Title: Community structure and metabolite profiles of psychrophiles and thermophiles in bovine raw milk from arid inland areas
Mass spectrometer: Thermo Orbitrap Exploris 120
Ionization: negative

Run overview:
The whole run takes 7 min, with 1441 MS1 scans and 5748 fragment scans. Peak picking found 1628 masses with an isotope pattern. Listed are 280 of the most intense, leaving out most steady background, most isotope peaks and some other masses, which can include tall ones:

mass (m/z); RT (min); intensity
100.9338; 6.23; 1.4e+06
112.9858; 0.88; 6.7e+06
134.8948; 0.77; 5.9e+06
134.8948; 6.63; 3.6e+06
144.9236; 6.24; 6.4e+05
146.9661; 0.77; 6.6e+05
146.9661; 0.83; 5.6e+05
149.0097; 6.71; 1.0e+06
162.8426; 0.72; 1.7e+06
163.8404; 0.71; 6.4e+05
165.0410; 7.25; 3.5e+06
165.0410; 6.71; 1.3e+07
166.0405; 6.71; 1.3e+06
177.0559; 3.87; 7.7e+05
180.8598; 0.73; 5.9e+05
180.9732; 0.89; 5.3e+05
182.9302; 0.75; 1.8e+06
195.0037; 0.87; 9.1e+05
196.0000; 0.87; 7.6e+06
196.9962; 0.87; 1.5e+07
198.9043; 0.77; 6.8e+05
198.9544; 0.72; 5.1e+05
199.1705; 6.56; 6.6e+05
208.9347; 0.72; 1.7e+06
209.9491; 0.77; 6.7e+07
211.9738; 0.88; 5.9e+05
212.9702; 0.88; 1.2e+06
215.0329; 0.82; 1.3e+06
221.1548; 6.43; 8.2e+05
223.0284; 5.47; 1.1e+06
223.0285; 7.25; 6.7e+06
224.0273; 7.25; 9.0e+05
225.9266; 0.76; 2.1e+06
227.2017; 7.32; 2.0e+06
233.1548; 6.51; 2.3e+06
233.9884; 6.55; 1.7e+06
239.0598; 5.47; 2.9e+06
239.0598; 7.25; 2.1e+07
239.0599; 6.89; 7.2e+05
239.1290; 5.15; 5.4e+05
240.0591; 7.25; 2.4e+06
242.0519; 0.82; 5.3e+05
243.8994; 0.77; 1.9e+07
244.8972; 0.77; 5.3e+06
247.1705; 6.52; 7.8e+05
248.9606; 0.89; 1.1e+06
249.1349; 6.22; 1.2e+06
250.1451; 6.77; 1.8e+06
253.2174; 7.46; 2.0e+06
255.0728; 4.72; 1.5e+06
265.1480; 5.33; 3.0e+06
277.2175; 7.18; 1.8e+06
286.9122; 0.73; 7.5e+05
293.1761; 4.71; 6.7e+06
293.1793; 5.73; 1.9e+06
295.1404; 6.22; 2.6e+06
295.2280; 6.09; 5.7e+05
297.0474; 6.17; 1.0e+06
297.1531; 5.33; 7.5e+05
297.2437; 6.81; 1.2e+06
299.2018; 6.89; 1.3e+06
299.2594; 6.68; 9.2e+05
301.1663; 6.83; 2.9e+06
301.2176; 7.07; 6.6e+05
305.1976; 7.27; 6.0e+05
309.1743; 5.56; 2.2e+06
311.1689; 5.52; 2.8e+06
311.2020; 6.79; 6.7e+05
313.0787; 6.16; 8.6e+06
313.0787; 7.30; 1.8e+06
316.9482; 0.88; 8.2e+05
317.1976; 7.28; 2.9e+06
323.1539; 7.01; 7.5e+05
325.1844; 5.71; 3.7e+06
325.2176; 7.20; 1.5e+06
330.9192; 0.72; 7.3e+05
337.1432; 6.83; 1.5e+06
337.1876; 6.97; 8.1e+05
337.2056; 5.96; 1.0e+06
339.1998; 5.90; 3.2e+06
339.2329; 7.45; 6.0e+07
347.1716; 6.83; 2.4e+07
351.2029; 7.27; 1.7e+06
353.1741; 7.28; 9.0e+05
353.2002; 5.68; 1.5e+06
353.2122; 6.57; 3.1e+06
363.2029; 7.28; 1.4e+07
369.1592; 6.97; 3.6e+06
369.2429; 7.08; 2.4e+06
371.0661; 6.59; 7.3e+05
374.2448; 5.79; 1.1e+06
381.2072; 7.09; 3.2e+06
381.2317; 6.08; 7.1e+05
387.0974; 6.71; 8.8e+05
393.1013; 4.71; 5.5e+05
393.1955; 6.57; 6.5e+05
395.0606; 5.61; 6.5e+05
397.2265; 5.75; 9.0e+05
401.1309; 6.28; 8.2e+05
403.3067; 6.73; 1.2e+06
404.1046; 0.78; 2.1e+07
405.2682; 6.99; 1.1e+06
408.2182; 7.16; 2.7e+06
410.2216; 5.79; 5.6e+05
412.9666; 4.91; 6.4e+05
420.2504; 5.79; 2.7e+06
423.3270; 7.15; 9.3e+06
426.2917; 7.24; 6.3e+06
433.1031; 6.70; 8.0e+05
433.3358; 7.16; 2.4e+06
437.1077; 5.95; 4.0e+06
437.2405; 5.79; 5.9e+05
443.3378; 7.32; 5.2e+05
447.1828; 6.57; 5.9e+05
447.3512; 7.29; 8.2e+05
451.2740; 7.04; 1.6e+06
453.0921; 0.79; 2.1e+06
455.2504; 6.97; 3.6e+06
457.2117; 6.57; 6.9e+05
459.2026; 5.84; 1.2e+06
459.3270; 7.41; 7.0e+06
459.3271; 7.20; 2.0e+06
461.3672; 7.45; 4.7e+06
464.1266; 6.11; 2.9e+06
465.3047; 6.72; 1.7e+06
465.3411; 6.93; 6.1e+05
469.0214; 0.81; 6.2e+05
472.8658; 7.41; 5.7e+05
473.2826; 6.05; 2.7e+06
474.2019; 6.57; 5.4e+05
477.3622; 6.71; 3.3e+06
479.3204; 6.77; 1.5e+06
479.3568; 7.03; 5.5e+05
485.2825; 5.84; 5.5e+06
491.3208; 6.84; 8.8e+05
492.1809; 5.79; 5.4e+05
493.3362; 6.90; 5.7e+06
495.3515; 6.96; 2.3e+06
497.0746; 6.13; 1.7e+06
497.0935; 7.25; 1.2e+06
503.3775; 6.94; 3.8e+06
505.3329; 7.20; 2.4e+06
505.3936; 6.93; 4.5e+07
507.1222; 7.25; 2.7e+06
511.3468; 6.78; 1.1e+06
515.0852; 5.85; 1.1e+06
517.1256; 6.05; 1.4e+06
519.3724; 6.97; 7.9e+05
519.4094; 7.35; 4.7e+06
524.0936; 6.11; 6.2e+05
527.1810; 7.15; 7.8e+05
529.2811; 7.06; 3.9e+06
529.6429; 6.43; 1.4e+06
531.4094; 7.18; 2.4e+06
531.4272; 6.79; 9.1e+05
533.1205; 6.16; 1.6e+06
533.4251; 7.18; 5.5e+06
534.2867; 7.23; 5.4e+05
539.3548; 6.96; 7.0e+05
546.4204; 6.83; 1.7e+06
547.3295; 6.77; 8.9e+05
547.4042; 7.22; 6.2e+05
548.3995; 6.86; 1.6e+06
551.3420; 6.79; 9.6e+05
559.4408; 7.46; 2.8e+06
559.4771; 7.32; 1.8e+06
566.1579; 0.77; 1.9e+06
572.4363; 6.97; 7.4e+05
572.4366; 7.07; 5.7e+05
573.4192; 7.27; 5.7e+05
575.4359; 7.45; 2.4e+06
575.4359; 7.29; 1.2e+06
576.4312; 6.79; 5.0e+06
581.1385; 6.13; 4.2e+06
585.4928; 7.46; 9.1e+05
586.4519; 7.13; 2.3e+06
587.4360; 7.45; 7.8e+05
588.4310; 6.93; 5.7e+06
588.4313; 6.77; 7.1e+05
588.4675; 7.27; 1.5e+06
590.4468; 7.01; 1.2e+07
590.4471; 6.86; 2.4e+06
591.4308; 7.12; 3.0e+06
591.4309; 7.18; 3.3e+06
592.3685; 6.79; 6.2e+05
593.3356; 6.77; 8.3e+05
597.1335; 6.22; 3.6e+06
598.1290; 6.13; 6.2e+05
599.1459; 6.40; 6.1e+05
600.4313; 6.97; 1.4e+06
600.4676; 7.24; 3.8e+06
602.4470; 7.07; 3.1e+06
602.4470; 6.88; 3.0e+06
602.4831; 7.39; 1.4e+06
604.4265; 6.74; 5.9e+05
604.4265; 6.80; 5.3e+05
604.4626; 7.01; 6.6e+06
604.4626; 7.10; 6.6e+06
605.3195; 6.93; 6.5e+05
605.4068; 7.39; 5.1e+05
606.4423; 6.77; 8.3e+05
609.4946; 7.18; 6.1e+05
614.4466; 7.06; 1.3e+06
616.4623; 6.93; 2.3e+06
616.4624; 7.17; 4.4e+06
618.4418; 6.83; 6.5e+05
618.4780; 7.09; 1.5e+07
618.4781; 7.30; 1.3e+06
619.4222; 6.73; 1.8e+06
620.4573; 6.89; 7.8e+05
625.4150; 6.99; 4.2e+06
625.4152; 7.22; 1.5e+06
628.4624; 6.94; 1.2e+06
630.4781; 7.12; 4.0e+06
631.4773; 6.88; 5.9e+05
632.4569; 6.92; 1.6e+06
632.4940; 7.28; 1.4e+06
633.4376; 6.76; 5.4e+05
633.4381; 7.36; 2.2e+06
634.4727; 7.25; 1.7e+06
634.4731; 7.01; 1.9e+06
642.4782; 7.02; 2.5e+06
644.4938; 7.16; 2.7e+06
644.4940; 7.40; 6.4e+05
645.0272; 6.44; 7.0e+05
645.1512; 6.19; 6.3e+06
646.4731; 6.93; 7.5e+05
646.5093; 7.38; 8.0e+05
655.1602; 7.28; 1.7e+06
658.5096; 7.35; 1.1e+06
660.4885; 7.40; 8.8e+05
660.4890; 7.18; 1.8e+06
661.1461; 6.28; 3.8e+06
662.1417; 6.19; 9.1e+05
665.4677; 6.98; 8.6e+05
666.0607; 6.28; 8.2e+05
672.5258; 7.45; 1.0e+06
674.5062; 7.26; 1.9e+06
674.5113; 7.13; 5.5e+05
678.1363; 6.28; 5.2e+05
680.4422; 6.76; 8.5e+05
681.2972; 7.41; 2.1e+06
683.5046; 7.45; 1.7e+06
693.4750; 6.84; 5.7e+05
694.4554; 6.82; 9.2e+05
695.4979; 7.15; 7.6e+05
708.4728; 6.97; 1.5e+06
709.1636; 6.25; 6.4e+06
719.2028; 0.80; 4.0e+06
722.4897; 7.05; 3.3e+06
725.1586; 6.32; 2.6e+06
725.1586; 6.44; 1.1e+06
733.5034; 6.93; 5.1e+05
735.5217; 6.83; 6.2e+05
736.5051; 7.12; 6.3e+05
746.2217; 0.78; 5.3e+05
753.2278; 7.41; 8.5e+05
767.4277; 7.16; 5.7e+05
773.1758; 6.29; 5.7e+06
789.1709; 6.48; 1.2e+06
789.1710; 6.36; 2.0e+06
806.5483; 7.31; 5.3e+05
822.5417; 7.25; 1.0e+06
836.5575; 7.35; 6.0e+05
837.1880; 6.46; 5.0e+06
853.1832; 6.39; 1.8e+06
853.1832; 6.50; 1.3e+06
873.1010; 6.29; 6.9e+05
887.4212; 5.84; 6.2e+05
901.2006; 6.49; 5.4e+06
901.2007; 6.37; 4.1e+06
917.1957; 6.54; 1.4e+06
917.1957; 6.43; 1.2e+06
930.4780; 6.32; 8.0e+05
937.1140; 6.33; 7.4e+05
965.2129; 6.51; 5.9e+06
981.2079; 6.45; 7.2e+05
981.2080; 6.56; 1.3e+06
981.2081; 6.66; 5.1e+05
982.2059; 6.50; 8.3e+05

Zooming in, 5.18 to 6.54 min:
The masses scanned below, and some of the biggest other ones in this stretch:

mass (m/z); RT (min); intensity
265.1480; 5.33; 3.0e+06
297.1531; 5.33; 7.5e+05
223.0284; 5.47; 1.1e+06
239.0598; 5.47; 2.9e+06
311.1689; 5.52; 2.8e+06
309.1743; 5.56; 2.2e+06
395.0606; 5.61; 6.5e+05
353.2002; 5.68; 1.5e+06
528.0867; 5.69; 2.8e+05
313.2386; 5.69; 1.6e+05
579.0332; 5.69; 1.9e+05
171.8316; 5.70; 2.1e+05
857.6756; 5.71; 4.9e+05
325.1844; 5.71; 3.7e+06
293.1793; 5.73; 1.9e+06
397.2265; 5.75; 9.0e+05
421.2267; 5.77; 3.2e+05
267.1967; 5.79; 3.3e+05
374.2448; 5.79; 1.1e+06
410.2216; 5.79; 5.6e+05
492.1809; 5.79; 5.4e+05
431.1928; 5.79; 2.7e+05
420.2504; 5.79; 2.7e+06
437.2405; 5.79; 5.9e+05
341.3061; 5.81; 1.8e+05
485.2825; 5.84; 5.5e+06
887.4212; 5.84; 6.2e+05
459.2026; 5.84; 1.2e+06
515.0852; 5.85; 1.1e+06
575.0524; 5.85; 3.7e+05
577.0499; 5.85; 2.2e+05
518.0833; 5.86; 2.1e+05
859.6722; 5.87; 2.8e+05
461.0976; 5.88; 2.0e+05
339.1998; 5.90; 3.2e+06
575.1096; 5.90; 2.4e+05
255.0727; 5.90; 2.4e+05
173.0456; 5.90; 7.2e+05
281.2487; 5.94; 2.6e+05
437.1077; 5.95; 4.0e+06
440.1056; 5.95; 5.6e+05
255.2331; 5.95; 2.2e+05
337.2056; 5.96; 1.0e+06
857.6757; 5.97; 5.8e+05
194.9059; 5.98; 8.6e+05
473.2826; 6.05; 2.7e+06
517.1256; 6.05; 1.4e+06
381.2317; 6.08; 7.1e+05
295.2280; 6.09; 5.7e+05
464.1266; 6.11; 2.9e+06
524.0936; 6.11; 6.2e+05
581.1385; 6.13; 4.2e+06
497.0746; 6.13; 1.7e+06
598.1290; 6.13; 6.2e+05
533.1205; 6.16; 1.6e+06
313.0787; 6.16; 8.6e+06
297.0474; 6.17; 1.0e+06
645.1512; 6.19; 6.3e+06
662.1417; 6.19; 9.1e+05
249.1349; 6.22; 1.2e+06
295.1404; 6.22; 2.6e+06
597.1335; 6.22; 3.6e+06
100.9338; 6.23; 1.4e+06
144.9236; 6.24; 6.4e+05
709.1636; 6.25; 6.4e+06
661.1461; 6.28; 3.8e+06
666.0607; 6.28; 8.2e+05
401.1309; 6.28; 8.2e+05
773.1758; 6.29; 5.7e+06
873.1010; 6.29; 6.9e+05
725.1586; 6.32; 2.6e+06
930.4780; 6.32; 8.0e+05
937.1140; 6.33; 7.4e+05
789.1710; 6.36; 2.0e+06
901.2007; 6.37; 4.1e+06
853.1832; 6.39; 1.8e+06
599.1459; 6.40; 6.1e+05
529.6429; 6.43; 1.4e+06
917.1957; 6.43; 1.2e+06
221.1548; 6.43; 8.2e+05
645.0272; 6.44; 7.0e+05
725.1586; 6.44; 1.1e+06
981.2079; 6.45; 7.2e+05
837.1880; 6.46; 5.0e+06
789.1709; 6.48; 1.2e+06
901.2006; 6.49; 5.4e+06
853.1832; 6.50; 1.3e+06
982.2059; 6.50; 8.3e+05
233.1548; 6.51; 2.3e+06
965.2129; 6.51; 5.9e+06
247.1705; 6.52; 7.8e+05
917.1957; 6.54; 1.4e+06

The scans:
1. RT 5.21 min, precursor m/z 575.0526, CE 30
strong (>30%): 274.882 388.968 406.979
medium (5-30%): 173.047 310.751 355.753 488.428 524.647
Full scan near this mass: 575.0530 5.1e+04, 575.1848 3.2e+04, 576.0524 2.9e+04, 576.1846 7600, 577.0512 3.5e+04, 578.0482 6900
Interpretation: Reads as inorganic or metal-containing ion.

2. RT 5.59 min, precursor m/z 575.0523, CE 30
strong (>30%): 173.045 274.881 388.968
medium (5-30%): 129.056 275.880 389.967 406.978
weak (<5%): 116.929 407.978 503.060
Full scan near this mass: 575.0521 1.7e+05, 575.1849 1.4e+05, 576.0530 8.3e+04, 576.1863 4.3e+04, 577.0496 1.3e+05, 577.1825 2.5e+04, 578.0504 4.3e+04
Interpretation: Reads as inorganic or metal-containing ion.

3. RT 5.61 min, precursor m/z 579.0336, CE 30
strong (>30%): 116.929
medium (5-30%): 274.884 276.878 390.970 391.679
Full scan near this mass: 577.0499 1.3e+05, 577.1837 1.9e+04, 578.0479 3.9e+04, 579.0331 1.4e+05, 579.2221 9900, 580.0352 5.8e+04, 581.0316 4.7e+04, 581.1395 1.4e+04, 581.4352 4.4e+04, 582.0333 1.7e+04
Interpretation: Reads as inorganic or metal-containing ion.

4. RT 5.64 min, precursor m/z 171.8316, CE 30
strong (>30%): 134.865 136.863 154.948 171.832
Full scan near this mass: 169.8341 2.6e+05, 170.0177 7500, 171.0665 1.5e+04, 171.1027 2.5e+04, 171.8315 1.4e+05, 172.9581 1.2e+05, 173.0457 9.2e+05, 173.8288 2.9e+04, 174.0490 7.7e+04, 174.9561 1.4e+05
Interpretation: Reads as inorganic or metal-containing ion. This scan alone may not settle the call.

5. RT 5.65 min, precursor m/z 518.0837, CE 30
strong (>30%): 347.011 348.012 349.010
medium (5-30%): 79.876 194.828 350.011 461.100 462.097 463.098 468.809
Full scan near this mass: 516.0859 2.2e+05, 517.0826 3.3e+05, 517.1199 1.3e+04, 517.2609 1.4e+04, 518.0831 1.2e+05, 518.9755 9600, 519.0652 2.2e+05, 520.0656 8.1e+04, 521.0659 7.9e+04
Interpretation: No confident match or formula.

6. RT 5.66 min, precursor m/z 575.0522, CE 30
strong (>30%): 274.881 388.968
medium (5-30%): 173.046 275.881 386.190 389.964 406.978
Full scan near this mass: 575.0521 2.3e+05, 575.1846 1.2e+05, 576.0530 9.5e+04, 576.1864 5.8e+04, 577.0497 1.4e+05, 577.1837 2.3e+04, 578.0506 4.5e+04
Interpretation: Reads as inorganic or metal-containing ion.

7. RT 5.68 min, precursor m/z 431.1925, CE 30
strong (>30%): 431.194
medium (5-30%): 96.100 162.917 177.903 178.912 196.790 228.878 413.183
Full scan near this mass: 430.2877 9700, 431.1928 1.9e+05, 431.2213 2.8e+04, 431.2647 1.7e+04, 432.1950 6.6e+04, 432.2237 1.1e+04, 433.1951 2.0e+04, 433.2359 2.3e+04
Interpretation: Ion formula probably C20H31O10-. This scan alone may not settle the call.

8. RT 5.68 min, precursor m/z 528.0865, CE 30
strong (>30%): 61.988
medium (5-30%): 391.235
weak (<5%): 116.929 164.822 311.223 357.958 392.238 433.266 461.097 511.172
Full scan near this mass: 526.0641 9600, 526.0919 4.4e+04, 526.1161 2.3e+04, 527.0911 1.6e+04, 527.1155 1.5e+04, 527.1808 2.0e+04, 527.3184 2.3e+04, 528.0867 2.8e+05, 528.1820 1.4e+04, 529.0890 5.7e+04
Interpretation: Tentative formulas, best first: C16H23N3O15P- 0.20.

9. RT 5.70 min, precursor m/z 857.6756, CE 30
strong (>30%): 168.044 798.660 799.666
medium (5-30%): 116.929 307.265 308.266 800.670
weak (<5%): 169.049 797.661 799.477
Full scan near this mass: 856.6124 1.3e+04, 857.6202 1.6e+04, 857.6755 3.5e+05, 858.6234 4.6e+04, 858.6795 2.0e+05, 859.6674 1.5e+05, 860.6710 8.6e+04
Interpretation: Composition C48H94N2O8P-; not identified further.

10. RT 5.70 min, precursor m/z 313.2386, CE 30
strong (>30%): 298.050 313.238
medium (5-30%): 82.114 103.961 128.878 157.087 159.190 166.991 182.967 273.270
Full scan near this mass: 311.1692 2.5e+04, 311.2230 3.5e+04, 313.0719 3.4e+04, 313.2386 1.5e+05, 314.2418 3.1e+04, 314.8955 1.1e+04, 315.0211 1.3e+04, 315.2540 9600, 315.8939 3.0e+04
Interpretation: Composition C18H33O4-; not identified further. This scan alone may not settle the call. Some main peaks are unassigned, so the spectrum may be mixed.

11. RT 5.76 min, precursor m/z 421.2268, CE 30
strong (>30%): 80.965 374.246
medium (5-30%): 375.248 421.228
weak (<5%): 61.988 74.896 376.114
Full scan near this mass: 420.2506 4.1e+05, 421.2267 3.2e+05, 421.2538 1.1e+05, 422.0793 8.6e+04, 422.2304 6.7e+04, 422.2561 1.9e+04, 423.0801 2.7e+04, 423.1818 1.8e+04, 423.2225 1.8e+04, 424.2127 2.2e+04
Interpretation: Likely formula C20H38O7S ([M-H]-, ion C20H37O7S-).
Peak assignments: 80.965 HO3S- | 421.228 C20H37O7S- precursor

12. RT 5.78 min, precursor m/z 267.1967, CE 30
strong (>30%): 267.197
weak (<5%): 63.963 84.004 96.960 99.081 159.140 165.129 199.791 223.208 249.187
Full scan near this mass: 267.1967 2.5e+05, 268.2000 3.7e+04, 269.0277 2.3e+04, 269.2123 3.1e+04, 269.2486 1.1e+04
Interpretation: Composition C16H27O3-; not identified further.
Possible structures for C16H28O3 [M-H]- (probability): 0.07 3-oxo-2-pentyl-cyclopentanehexanoic acid, CCCCCC1C(=O)CCC1CCCCCC(=O)O | 0.93 something else
Peak assignments: 99.081 C6H11O- (loss of C10H16O2) | 159.140 C9H19O2- (loss of C7H8O) | 165.129 C11H17O- (loss of C5H10O2) | 223.208 C15H27O- (loss of CO2) | 249.187 C16H25O2- (loss of H2O) | 267.197 C16H27O3- precursor

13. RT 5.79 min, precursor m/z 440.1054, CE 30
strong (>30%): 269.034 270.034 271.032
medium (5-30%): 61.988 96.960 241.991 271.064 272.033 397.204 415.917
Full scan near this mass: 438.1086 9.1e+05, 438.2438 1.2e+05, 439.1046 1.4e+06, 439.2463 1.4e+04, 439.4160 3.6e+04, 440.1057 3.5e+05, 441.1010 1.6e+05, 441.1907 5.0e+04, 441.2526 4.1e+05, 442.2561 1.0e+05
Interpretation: Tentative formulas, best first: C19H23ClN3O5S- 0.11.

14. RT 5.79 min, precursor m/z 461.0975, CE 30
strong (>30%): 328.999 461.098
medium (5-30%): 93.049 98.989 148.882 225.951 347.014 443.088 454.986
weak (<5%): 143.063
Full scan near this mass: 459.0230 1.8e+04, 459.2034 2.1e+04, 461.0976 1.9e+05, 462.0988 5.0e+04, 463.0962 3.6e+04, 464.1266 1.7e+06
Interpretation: Level 4: C18H18FN8O2S2-.
Peak assignments: 93.049 C2H9N2S- | 98.989 C4FO2- | 143.063 C6H8FN2O- | 347.014 C11H7N8O2S2- (loss of C7H11F) | 443.088 C18H16FN8OS2- (loss of H2O) | 461.098 C18H18FN8O2S2- precursor

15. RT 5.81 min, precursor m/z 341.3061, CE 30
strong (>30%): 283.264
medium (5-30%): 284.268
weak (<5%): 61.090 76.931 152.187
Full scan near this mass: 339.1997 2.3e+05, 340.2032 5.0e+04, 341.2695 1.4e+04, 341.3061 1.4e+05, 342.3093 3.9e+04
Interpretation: Likely formula C21H42O3 ([M-H]-, ion C21H41O3-).
Possible structures for C21H42O3 [M-H]- (probability): 0.39 Propylene glycol monostearate, CCCCCCCCCCCCCCCCCC(=O)OCC(C)O | 0.61 something else
Peak assignments: 283.264 C18H35O2- (loss of C3H6O)

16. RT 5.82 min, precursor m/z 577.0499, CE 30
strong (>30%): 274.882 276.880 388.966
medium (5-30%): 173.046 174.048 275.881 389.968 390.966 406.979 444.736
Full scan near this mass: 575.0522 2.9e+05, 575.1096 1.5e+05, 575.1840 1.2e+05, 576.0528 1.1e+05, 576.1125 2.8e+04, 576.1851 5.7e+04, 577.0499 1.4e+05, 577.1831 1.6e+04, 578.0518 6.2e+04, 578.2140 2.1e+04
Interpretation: Reads as inorganic or metal-containing ion.

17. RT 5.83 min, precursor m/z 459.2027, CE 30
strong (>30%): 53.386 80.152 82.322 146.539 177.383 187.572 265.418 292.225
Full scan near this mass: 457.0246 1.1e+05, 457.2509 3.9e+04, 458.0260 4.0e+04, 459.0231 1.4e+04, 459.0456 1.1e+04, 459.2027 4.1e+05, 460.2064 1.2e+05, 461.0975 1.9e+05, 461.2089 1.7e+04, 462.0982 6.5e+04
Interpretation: Ion formula probably C25H31O8-. This scan alone may not settle the call. Some main peaks are unassigned, so the spectrum may be mixed.

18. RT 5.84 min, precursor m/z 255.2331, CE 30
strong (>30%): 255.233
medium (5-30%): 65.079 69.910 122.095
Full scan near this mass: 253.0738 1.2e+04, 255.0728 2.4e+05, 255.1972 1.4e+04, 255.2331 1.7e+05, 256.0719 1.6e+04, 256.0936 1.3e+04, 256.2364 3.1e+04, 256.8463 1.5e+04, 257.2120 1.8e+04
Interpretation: Ion formula probably C16H31O2-. The spectrum may be mixed.

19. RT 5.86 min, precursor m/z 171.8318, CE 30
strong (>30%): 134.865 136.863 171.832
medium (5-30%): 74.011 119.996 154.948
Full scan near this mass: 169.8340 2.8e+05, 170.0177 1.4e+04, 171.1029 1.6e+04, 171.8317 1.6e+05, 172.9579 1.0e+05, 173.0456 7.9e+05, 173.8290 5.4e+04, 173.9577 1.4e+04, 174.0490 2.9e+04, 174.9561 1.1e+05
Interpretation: Reads as inorganic or metal-containing ion. This scan alone may not settle the call.

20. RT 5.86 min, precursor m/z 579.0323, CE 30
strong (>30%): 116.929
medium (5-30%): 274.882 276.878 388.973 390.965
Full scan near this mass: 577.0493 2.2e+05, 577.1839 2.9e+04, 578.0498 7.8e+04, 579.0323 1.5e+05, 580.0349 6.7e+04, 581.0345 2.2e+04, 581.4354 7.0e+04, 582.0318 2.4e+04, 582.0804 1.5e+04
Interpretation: Reads as inorganic or metal-containing ion.

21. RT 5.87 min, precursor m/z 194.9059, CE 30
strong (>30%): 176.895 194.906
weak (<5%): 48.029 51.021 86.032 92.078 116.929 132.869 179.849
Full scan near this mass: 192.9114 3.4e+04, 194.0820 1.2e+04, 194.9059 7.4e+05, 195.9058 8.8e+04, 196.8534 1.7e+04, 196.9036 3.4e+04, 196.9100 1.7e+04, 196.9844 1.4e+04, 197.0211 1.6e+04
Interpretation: Reads as inorganic or metal-containing ion.

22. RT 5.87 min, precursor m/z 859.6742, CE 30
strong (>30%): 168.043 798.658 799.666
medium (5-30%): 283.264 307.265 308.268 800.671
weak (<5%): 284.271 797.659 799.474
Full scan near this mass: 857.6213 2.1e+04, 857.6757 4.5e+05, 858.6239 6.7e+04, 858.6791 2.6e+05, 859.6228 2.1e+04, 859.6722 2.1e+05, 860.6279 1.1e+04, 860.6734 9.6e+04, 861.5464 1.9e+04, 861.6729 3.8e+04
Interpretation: Ion formula probably C48H94N2O8P-. The selected precursor is its M+2 isotope peak.

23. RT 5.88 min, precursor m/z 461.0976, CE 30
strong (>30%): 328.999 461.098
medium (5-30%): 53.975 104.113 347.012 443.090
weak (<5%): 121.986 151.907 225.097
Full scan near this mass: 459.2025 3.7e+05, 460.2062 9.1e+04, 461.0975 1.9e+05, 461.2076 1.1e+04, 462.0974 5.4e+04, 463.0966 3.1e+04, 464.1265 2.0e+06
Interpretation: Tentative formulas, best first: C15H27O12P2- 0.55. Top candidate: [M-H]- of C15H28O12P2. If C15H27O12P2-: assigned ions: 443.090 C15H25O11P2-, 347.012 C12H13O8P2-, 328.999 C12H11O7P2-.

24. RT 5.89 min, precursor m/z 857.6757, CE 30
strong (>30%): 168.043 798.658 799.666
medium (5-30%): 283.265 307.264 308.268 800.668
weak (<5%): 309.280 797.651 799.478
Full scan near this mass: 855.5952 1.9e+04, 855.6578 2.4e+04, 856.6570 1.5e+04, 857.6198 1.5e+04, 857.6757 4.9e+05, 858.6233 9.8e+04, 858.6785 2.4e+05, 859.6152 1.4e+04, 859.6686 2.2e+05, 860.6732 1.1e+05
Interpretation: Composition C48H94N2O8P-; not identified further.

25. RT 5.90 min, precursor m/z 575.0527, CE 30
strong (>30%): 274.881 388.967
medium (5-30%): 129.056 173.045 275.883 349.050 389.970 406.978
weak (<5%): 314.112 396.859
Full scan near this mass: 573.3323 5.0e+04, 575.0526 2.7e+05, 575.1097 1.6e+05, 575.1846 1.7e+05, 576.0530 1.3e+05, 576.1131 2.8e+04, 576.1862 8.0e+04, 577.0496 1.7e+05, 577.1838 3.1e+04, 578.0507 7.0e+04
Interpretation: Reads as inorganic or metal-containing ion. The spectrum may be mixed.

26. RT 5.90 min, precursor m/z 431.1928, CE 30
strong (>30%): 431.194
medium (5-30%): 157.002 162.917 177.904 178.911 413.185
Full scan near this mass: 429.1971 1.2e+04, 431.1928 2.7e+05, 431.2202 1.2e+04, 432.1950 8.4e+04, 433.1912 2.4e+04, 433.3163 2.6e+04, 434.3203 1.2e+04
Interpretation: Ion formula probably C20H31O10-. This scan alone may not settle the call.

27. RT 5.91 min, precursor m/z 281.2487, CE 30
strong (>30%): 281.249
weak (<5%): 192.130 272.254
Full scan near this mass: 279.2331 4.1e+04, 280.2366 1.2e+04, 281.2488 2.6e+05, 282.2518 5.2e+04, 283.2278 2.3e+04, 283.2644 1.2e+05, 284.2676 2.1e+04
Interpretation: Ion formula probably C18H33O2-. This scan alone may not settle the call.

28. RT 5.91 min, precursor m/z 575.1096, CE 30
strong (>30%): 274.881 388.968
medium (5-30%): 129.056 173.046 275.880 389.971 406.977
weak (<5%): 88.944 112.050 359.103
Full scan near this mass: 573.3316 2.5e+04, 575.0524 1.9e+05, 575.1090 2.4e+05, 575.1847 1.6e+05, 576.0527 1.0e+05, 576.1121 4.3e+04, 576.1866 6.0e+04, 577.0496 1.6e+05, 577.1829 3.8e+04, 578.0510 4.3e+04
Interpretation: Reads as inorganic or metal-containing ion. The spectrum may be mixed.

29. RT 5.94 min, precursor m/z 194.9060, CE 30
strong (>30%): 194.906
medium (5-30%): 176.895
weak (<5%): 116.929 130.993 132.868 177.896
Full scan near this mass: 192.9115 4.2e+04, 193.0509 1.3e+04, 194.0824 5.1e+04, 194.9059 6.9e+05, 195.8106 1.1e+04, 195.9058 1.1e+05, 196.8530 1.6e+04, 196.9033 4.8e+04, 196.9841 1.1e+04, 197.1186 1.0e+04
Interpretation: Reads as inorganic or metal-containing ion.

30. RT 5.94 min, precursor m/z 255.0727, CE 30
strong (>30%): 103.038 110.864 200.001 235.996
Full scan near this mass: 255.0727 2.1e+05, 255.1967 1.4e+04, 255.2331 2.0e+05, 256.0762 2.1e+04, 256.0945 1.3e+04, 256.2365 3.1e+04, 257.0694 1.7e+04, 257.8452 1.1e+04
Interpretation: Ion formula probably C8H15O9-. The spectrum may be mixed.

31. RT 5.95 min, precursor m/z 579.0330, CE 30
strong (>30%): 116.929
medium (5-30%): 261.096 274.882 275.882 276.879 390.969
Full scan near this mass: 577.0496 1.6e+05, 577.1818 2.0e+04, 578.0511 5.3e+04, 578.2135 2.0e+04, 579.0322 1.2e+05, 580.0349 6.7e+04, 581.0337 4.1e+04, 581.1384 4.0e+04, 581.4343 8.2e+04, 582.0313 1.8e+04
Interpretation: Reads as inorganic or metal-containing ion.

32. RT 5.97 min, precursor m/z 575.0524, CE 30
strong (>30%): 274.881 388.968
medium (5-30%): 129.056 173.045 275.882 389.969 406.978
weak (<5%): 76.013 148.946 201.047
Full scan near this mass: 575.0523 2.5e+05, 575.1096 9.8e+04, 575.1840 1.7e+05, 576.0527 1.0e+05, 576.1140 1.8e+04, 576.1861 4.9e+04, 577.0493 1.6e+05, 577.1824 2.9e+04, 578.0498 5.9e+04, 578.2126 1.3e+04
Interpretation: Reads as inorganic or metal-containing ion. The spectrum may be mixed.

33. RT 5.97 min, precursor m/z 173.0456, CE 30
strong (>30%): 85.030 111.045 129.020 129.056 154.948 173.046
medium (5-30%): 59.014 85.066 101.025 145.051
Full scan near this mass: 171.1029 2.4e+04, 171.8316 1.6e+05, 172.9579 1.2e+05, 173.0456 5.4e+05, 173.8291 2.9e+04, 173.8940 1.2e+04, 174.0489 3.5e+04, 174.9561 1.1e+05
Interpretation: Likely formula C7H10O5 ([M-H]-, ion C7H9O5-).
Possible structures for C7H10O5 [M-H]- (probability): 0.30 2-Oxoheptanedioic acid, O=C(O)CCCCC(=O)C(=O)O | 0.05 C=C(C(=O)O)C(O)CCC(=O)O (in silico) | 0.04 2-(2-oxoethyl)pentanedioic acid, O=CCC(CCC(=O)O)C(=O)O | 0.03 O=C(O)CCC1OC(=O)CC1O (in silico) | 0.58 something else
Peak assignments: 59.014 C2H3O2- (loss of C5H6O3) | 85.030 C4H5O2- (loss of C3H4O3) | 85.066 C5H9O- (loss of C2O4) | 101.025 C4H5O3- (loss of C3H4O2) | 111.045 C6H7O2- (loss of CH2O3) | 129.020 C5H5O4- (loss of C2H4O) | 129.056 C6H9O3- (loss of CO2) | 145.051 C6H9O4- (loss of CO) | 173.046 C7H9O5- precursor

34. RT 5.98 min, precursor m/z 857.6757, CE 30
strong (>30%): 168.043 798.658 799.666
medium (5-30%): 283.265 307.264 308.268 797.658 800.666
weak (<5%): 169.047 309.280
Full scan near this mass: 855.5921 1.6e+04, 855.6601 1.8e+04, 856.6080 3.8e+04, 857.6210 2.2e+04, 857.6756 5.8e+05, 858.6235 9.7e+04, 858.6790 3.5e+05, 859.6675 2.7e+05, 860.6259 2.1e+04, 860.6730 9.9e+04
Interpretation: Composition C48H94N2O8P-; not identified further.

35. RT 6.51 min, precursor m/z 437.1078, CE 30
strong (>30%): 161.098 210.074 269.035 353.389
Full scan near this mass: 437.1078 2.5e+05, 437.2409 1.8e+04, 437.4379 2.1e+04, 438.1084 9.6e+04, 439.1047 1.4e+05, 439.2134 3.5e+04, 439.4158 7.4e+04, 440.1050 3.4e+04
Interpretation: Ion formula probably C24H19ClFN2O3-.
Peak assignments: 210.074 C14H9FN-

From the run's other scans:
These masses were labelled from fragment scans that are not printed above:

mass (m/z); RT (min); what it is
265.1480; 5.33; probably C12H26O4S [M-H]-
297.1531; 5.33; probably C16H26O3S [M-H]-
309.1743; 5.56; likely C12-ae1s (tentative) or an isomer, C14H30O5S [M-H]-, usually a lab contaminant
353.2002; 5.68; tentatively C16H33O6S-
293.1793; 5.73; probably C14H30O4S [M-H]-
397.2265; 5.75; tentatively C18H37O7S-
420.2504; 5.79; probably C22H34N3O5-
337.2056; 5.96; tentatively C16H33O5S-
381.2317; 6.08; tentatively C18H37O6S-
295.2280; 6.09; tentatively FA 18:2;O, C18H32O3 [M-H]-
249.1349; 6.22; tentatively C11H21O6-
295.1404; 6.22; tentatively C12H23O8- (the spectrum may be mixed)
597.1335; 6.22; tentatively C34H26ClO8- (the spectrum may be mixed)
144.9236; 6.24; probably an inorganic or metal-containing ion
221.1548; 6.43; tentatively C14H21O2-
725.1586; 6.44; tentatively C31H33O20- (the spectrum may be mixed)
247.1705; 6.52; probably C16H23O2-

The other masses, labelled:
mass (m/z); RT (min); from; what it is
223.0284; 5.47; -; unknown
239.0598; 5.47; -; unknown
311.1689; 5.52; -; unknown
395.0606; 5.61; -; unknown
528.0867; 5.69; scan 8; unknown
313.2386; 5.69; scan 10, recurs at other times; probably C18H33O4- (the spectrum may be mixed) (perhaps background, or a peak's tail)
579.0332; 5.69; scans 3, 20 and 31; probably an inorganic or metal-containing ion
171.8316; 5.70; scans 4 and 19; probably an inorganic or metal-containing ion
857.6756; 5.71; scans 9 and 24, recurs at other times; probably C48H94N2O8P- (perhaps background, or a peak's tail)
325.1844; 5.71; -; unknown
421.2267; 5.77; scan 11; probably C20H38O7S [M-H]-
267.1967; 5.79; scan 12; C16H27O3-
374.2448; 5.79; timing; probably [M-H]- of the molecule that gives 420.2504 (C21H33N3O3)
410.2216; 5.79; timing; probably [M+Cl]- of the molecule that gives 420.2504 (C21H33N3O3)
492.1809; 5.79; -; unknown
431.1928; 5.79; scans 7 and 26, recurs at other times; tentatively C20H31O10- (perhaps background, or a peak's tail)
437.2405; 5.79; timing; probably [M+NO3]- of the molecule that gives 420.2504 (C21H33N3O3)
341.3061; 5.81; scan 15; probably C21H42O3 [M-H]-
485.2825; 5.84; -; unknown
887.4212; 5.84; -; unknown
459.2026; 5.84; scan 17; tentatively C25H31O8- (the spectrum may be mixed)
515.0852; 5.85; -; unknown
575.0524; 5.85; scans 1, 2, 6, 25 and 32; probably an inorganic or metal-containing ion
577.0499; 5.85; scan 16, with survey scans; probably an isotope peak of 575.0524
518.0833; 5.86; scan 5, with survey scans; probably an isotope peak of 515.0852
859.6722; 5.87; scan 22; perhaps an isotope peak of C48H94N2O8P-
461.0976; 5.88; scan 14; C18H18FN8O2S2-
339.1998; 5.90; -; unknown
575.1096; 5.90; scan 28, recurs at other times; probably an inorganic or metal-containing ion (perhaps background, or a peak's tail)
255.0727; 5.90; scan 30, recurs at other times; tentatively C8H15O9- (the spectrum may be mixed) (perhaps background, or a peak's tail)
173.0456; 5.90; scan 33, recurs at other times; probably C7H10O5 [M-H]- (perhaps background, or a peak's tail)
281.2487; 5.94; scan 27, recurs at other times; tentatively C18H33O2- (perhaps background, or a peak's tail)
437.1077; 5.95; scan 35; tentatively C24H19ClFN2O3-
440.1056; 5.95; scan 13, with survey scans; probably an isotope peak of 437.1077
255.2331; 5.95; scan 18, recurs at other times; tentatively C16H31O2- (the spectrum may be mixed) (perhaps background, or a peak's tail)
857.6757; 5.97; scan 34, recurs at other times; probably C48H94N2O8P- (perhaps background, or a peak's tail)
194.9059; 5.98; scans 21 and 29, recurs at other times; probably an inorganic or metal-containing ion (perhaps background, or a peak's tail)
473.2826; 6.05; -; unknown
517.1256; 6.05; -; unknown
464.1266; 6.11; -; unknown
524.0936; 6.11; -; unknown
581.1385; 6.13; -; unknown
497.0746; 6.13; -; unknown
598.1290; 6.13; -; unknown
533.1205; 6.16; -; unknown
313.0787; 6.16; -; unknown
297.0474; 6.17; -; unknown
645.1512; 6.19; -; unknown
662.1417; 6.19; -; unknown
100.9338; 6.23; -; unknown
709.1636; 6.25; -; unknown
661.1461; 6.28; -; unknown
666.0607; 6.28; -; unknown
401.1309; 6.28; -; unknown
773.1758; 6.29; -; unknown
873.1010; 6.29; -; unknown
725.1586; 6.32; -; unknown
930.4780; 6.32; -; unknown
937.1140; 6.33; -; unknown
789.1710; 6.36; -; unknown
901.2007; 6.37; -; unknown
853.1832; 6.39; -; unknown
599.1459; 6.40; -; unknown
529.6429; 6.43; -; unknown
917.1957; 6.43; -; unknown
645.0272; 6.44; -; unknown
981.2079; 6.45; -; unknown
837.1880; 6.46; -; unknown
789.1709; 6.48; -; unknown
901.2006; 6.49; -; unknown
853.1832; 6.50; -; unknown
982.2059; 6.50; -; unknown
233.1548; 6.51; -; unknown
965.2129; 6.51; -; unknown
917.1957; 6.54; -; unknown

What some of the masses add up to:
- At 5.79 min, 4 masses probably come from one molecule, C21H33N3O3: 420.2504 [M+HCOO]-, 374.2448 [M-H]-, 410.2216 [M+Cl]- and 437.2405 [M+NO3]-.